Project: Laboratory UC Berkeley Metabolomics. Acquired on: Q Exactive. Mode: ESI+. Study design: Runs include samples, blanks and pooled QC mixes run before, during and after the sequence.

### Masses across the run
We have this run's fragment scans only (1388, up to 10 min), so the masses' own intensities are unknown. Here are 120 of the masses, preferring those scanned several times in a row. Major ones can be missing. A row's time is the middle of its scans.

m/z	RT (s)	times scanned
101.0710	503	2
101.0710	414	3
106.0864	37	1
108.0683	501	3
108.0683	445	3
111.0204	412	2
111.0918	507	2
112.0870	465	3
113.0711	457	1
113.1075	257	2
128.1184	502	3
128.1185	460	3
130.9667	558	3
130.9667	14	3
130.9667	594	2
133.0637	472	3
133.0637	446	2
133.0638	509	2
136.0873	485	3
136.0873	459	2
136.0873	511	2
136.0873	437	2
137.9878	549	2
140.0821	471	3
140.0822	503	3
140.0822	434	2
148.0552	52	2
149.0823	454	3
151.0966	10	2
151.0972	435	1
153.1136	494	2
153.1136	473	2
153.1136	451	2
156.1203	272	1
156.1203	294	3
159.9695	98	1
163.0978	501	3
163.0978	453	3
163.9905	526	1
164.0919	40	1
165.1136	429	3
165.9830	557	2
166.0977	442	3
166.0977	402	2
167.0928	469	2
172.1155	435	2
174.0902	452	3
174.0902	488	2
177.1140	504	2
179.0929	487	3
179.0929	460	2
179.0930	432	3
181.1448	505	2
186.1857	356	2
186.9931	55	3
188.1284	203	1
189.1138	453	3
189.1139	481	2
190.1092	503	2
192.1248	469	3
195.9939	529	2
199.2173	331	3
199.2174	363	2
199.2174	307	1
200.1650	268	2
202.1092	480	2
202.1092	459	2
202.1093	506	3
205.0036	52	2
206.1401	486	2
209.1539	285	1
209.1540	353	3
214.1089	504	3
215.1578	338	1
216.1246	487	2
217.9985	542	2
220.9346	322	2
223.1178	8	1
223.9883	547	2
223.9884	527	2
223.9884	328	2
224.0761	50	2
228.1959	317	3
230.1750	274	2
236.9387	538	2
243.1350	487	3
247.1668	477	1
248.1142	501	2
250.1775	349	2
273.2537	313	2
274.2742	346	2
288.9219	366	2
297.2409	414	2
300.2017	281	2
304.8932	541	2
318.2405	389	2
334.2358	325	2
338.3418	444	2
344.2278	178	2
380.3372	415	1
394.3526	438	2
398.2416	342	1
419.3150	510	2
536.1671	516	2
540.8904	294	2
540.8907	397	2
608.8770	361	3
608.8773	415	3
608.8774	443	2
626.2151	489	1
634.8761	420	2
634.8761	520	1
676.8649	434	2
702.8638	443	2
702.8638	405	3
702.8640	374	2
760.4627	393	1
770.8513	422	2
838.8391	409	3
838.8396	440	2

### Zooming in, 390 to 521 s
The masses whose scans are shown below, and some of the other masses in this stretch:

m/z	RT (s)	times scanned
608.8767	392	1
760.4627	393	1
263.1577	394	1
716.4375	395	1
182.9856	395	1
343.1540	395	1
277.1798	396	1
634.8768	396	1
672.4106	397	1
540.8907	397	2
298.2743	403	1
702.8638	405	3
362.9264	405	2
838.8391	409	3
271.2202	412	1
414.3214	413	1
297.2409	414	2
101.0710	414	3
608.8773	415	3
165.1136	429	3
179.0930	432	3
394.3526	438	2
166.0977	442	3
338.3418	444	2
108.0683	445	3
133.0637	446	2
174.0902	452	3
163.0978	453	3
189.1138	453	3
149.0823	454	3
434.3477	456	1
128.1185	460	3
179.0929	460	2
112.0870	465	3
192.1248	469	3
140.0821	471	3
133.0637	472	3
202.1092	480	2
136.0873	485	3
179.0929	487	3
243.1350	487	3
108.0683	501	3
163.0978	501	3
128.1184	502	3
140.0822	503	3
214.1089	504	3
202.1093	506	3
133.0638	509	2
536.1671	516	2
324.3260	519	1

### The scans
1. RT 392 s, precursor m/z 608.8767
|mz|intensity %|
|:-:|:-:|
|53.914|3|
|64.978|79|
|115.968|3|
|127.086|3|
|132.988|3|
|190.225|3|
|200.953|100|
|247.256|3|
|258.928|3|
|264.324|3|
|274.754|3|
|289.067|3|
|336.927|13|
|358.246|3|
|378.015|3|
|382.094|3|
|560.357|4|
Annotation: Reads as inorganic or metal-containing ion.

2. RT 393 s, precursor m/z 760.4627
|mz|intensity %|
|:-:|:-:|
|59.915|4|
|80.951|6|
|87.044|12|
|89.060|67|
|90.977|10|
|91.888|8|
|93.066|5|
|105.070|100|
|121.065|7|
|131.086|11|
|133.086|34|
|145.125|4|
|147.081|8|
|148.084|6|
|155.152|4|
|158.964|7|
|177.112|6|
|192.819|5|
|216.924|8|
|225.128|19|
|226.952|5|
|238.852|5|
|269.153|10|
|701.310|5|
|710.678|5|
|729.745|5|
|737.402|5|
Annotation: By mass alone: 133.086 C6H13O3+, 131.086 C10H11+, 121.065 C8H9O+, 105.070 C8H9+, 89.060 C4H9O2+, 87.044 C4H7O2+. Often a marker: 133.086 (polyethylene glycol unit), 89.060 (polyethylene glycol unit); isomers are possible.

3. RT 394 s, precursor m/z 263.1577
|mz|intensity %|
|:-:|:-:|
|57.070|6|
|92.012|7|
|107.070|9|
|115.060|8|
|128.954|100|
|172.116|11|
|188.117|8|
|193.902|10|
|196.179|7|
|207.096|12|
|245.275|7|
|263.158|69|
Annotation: Precursor loses C4H8 to 207.096. By mass alone: 107.070 C4H11O3+, 57.070 C4H9+.

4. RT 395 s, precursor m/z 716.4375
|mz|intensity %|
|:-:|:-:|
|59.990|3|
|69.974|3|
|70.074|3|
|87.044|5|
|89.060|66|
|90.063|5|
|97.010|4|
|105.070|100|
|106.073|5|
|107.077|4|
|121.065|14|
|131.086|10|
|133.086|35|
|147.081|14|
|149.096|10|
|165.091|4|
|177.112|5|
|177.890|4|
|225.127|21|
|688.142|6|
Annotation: Ion formula probably C40H62NO10+.
Annotated peaks: m/z 87.044 C4H7O2+; m/z 105.070 C8H9+; m/z 121.065 C8H9O+; m/z 131.086 C10H11+; m/z 147.081 C10H11O+; m/z 149.096 C10H13O+; m/z 165.091 C10H13O2+; m/z 225.127 C16H17O+

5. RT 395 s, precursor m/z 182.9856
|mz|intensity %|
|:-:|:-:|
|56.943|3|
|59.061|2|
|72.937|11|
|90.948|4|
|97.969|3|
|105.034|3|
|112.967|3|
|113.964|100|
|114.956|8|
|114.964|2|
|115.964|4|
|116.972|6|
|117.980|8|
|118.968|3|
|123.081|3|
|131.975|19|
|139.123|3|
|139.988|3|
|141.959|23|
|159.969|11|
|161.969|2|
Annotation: Reads as inorganic or metal-containing ion.

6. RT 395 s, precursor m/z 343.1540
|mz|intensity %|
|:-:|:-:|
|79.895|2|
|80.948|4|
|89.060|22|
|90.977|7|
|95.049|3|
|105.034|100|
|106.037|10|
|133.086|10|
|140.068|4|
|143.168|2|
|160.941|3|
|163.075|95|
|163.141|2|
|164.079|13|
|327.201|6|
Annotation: [M+H]+ of C20H22O5; best candidate, uncertain: Di(propylene glycol) dibenzoate, CC(COCC(C)OC(=O)c1ccccc1)OC(=O)c1ccccc1. Likely class: Benzene and substituted derivatives.
Annotated peaks: m/z 105.034 C7H5O+; m/z 163.075 C10H11O2+
Structure candidates for C20H22O5 [M+H]+, most likely first: 0.59 Di(propylene glycol) dibenzoate, CC(COCC(C)OC(=O)c1ccccc1)OC(=O)c1ccccc1; 0.11 2-(2-benzoyloxypropoxy)propyl benzoate, CC(COC(=O)c1ccccc1)OCC(C)OC(=O)c1ccccc1; 0.10 3-(3-benzoyloxypropoxy)propyl benzoate, O=C(OCCCOCCCOC(=O)c1ccccc1)c1ccccc1; 0.09 2-(1-benzoyloxypropan-2-yloxy)propyl benzoate, CC(COC(=O)c1ccccc1)OC(C)COC(=O)c1ccccc1; 0.11 something else

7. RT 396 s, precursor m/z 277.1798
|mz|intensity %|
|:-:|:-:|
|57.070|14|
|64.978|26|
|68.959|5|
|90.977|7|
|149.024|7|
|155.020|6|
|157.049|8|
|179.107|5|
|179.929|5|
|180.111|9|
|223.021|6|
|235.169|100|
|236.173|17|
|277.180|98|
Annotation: Ion formula probably C17H25O3+.
Annotated peaks: m/z 57.070 C4H9+; m/z 149.024 C8H5O3+; m/z 179.107 C11H15O2+; m/z 235.169 C15H23O2+; m/z 277.180 C17H25O3+ (precursor)
Structure candidates for C17H24O3 [M+H]+, most likely first: 0.43 (2,6-ditert-butyl-4-formylphenyl) acetate, CC(=O)Oc1c(C(C)(C)C)cc(C=O)cc1C(C)(C)C; 0.05 (2,4-ditert-butyl-6-formylphenyl) acetate, CC(=O)Oc1c(C=O)cc(C(C)(C)C)cc1C(C)(C)C; 0.52 something else

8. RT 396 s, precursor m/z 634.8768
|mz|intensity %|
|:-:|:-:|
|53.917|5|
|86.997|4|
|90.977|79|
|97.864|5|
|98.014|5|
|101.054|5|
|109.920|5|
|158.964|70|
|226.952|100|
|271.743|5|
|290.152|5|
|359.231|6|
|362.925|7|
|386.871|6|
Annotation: Reads as salt cluster ion.

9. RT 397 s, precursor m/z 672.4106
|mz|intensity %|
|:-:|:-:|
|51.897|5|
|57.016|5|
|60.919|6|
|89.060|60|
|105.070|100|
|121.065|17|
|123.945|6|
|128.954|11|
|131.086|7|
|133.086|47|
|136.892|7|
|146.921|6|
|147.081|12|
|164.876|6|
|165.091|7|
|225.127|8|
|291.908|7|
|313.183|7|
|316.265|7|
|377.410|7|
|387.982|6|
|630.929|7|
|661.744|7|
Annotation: Tentative formulas, best first: C38H58NO9+ 0.60. Top candidate: [M+H]+ of C38H57NO9. Assuming C38H58NO9+: fragments: 316.265 C21H34NO+, 225.127 C16H17O+, 165.091 C10H13O2+, 147.081 C10H11O+, 131.086 C10H11+, 121.065 C8H9O+, 105.070 C8H9+.

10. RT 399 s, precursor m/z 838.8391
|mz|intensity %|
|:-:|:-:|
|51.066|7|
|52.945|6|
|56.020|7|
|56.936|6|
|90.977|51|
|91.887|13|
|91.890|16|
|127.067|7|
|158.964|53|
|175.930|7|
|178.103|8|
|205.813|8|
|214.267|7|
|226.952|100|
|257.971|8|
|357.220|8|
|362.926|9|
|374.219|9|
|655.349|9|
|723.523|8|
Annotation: Reads as salt cluster ion. This scan alone may not settle the call.

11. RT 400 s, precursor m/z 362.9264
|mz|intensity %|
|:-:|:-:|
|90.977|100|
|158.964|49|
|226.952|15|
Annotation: Reads as salt cluster ion.

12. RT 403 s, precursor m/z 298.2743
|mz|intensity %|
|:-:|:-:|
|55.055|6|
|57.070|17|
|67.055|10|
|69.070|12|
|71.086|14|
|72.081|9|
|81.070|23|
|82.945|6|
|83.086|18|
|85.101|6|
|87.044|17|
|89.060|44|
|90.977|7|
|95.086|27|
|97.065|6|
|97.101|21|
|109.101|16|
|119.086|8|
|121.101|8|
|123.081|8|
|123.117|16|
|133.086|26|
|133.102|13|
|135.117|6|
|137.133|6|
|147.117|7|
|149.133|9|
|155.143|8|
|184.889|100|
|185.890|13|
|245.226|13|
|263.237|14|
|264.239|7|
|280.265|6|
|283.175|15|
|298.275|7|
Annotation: Composition C18H36NO2+; not identified further.
Annotated peaks: m/z 55.055 C4H7+; m/z 57.070 C4H9+; m/z 67.055 C5H7+; m/z 69.070 C5H9+; m/z 71.086 C5H11+; m/z 81.070 C6H9+; m/z 83.086 C6H11+; m/z 85.101 C6H13+; m/z 87.044 C4H7O2+; m/z 95.086 C7H11+; m/z 97.065 C6H9O+; m/z 97.101 C7H13+; m/z 109.101 C8H13+; m/z 119.086 C9H11+; m/z 121.101 C9H13+; m/z 123.081 C8H11O+; m/z 123.117 C9H15+; m/z 133.102 C10H13+; m/z 135.117 C10H15+; m/z 137.133 C10H17+; m/z 147.117 C11H15+; m/z 149.133 C11H17+; m/z 155.143 C10H19O+; m/z 245.226 C18H29+; m/z 263.237 C18H31O+; m/z 280.265 C18H34NO+; m/z 298.275 C18H36NO2+ (precursor)

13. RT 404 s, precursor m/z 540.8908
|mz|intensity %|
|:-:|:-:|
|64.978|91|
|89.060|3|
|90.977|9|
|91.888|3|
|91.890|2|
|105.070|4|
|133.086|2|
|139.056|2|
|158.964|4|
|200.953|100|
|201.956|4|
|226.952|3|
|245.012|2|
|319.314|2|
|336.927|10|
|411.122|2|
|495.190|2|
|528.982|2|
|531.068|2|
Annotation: Reads as inorganic or metal-containing ion.

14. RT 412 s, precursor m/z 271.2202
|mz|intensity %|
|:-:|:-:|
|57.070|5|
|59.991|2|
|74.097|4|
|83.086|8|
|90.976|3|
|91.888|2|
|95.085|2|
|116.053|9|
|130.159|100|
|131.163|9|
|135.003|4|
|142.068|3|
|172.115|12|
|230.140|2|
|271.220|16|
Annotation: Likely formula C15H30N2S ([M+H]+, ion C15H31N2S+). Likely class: Thioureas.
Annotated peaks: m/z 57.070 C4H9+; m/z 83.086 C6H11+; m/z 116.053 C5H10NS+; m/z 130.159 C8H20N+; m/z 172.115 C9H18NS+; m/z 271.220 C15H31N2S+ (precursor)
Structure candidates for C15H30N2S [M+H]+, most likely first: 0.36 1,1-dibutyl-3-cyclohexylthiourea, CCCCN(CCCC)C(=S)NC1CCCCC1; 0.15 3-cyclohexyl-1,1-bis(2-methylpropyl)thiourea, CC(C)CN(CC(C)C)C(=S)NC1CCCCC1; 0.49 something else

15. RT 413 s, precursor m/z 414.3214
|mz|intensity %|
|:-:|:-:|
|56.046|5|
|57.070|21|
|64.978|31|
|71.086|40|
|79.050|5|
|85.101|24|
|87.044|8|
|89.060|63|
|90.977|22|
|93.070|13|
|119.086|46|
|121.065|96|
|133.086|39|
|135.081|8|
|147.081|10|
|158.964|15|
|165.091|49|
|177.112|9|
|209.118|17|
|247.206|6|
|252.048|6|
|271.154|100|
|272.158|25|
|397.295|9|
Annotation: Composition C23H44NO5+; not identified further.
Annotated peaks: m/z 57.070 C4H9+; m/z 71.086 C5H11+; m/z 85.101 C6H13+; m/z 87.044 C4H7O2+; m/z 93.070 C7H9+; m/z 119.086 C9H11+; m/z 121.065 C8H9O+; m/z 135.081 C9H11O+; m/z 147.081 C10H11O+; m/z 165.091 C10H13O2+; m/z 209.118 C12H17O3+; m/z 271.154 C14H23O5+; m/z 397.295 C23H41O5+

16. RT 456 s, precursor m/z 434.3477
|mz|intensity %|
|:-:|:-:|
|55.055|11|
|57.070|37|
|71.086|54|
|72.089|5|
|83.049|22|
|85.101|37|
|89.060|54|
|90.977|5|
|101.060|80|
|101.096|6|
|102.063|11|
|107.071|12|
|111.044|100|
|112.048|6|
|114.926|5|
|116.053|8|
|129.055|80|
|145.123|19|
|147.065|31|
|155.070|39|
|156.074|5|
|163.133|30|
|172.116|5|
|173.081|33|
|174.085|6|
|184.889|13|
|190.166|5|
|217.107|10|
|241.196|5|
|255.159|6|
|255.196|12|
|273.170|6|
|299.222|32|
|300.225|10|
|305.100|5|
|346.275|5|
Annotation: Likely formula C23H44O6 ([M+NH4]+, ion C23H48NO6+). Likely class: Fatty Acyls.
Annotated peaks: m/z 55.055 C4H7+; m/z 57.070 C4H9+; m/z 71.086 C5H11+; m/z 83.049 C5H7O+; m/z 85.101 C6H13+; m/z 101.060 C5H9O2+; m/z 101.096 C6H13O+; m/z 107.071 C4H11O3+; m/z 111.044 C6H7O2+; m/z 129.055 C6H9O3+; m/z 145.123 C8H17O2+; m/z 147.065 C6H11O4+; m/z 155.070 C8H11O3+; m/z 163.133 C8H19O3+; m/z 173.081 C8H13O4+; m/z 217.107 C10H17O5+; m/z 346.275 C22H36NO2+
Structure candidates for C23H44O6 [M+NH4]+, most likely first: 0.17 CCCCCCCCCOC(=O)CCCCC(=O)OCCOCCOCCCC (in silico); 0.83 something else

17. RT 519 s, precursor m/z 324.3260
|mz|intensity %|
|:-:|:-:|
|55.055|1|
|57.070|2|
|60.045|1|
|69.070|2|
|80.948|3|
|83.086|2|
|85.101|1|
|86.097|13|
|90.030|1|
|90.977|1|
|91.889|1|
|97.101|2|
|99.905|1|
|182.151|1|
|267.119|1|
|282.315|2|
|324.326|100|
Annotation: Composition C21H42NO+; not identified further.
Annotated peaks: m/z 55.055 C4H7+; m/z 57.070 C4H9+; m/z 60.045 C2H6NO+; m/z 69.070 C5H9+; m/z 83.086 C6H11+; m/z 85.101 C6H13+; m/z 86.097 C5H12N+; m/z 97.101 C7H13+; m/z 282.315 C19H40N+; m/z 324.326 C21H42NO+ (precursor)
Structure candidates for C21H41NO [M+H]+, most likely first: 0.25 1-piperidin-1-ylhexadecan-1-one, CCCCCCCCCCCCCCCC(=O)N1CCCCC1; 0.75 something else

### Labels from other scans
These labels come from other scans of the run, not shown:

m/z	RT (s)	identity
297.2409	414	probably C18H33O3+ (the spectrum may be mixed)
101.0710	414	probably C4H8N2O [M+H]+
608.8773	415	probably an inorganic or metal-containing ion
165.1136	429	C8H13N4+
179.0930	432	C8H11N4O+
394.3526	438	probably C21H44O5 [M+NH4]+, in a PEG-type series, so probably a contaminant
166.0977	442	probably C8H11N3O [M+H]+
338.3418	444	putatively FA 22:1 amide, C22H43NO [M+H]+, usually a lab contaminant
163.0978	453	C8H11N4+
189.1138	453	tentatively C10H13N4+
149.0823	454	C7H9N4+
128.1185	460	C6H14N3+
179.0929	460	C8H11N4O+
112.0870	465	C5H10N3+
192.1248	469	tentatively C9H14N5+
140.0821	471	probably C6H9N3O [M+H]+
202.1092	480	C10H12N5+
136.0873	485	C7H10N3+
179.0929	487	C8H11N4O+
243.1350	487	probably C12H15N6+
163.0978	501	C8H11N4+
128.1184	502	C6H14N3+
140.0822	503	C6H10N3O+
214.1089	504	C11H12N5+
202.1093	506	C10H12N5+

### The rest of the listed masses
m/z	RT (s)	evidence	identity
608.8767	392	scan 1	probably an inorganic or metal-containing ion
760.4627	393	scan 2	unlabelled
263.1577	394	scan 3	unlabelled
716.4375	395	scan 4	tentatively C40H62NO10+
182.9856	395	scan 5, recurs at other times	probably an inorganic or metal-containing ion (perhaps background, or a peak's tail)
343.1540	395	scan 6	tentatively Di(propylene glycol) dibenzoate, C20H22O5 [M+H]+, usually a lab contaminant
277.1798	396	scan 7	tentatively C17H25O3+
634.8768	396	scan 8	probably a salt cluster ion
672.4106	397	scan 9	unlabelled
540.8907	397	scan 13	probably an inorganic or metal-containing ion
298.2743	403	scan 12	C18H36NO2+
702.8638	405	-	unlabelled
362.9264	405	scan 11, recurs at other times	probably a salt cluster ion (perhaps background, or a peak's tail)
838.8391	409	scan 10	probably a salt cluster ion
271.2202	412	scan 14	probably C15H30N2S [M+H]+
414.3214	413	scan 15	C23H44NO5+
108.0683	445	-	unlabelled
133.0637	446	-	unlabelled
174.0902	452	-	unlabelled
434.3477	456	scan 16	probably C23H44O6 [M+NH4]+
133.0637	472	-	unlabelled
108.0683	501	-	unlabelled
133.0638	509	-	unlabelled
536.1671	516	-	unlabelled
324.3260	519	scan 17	C21H42NO+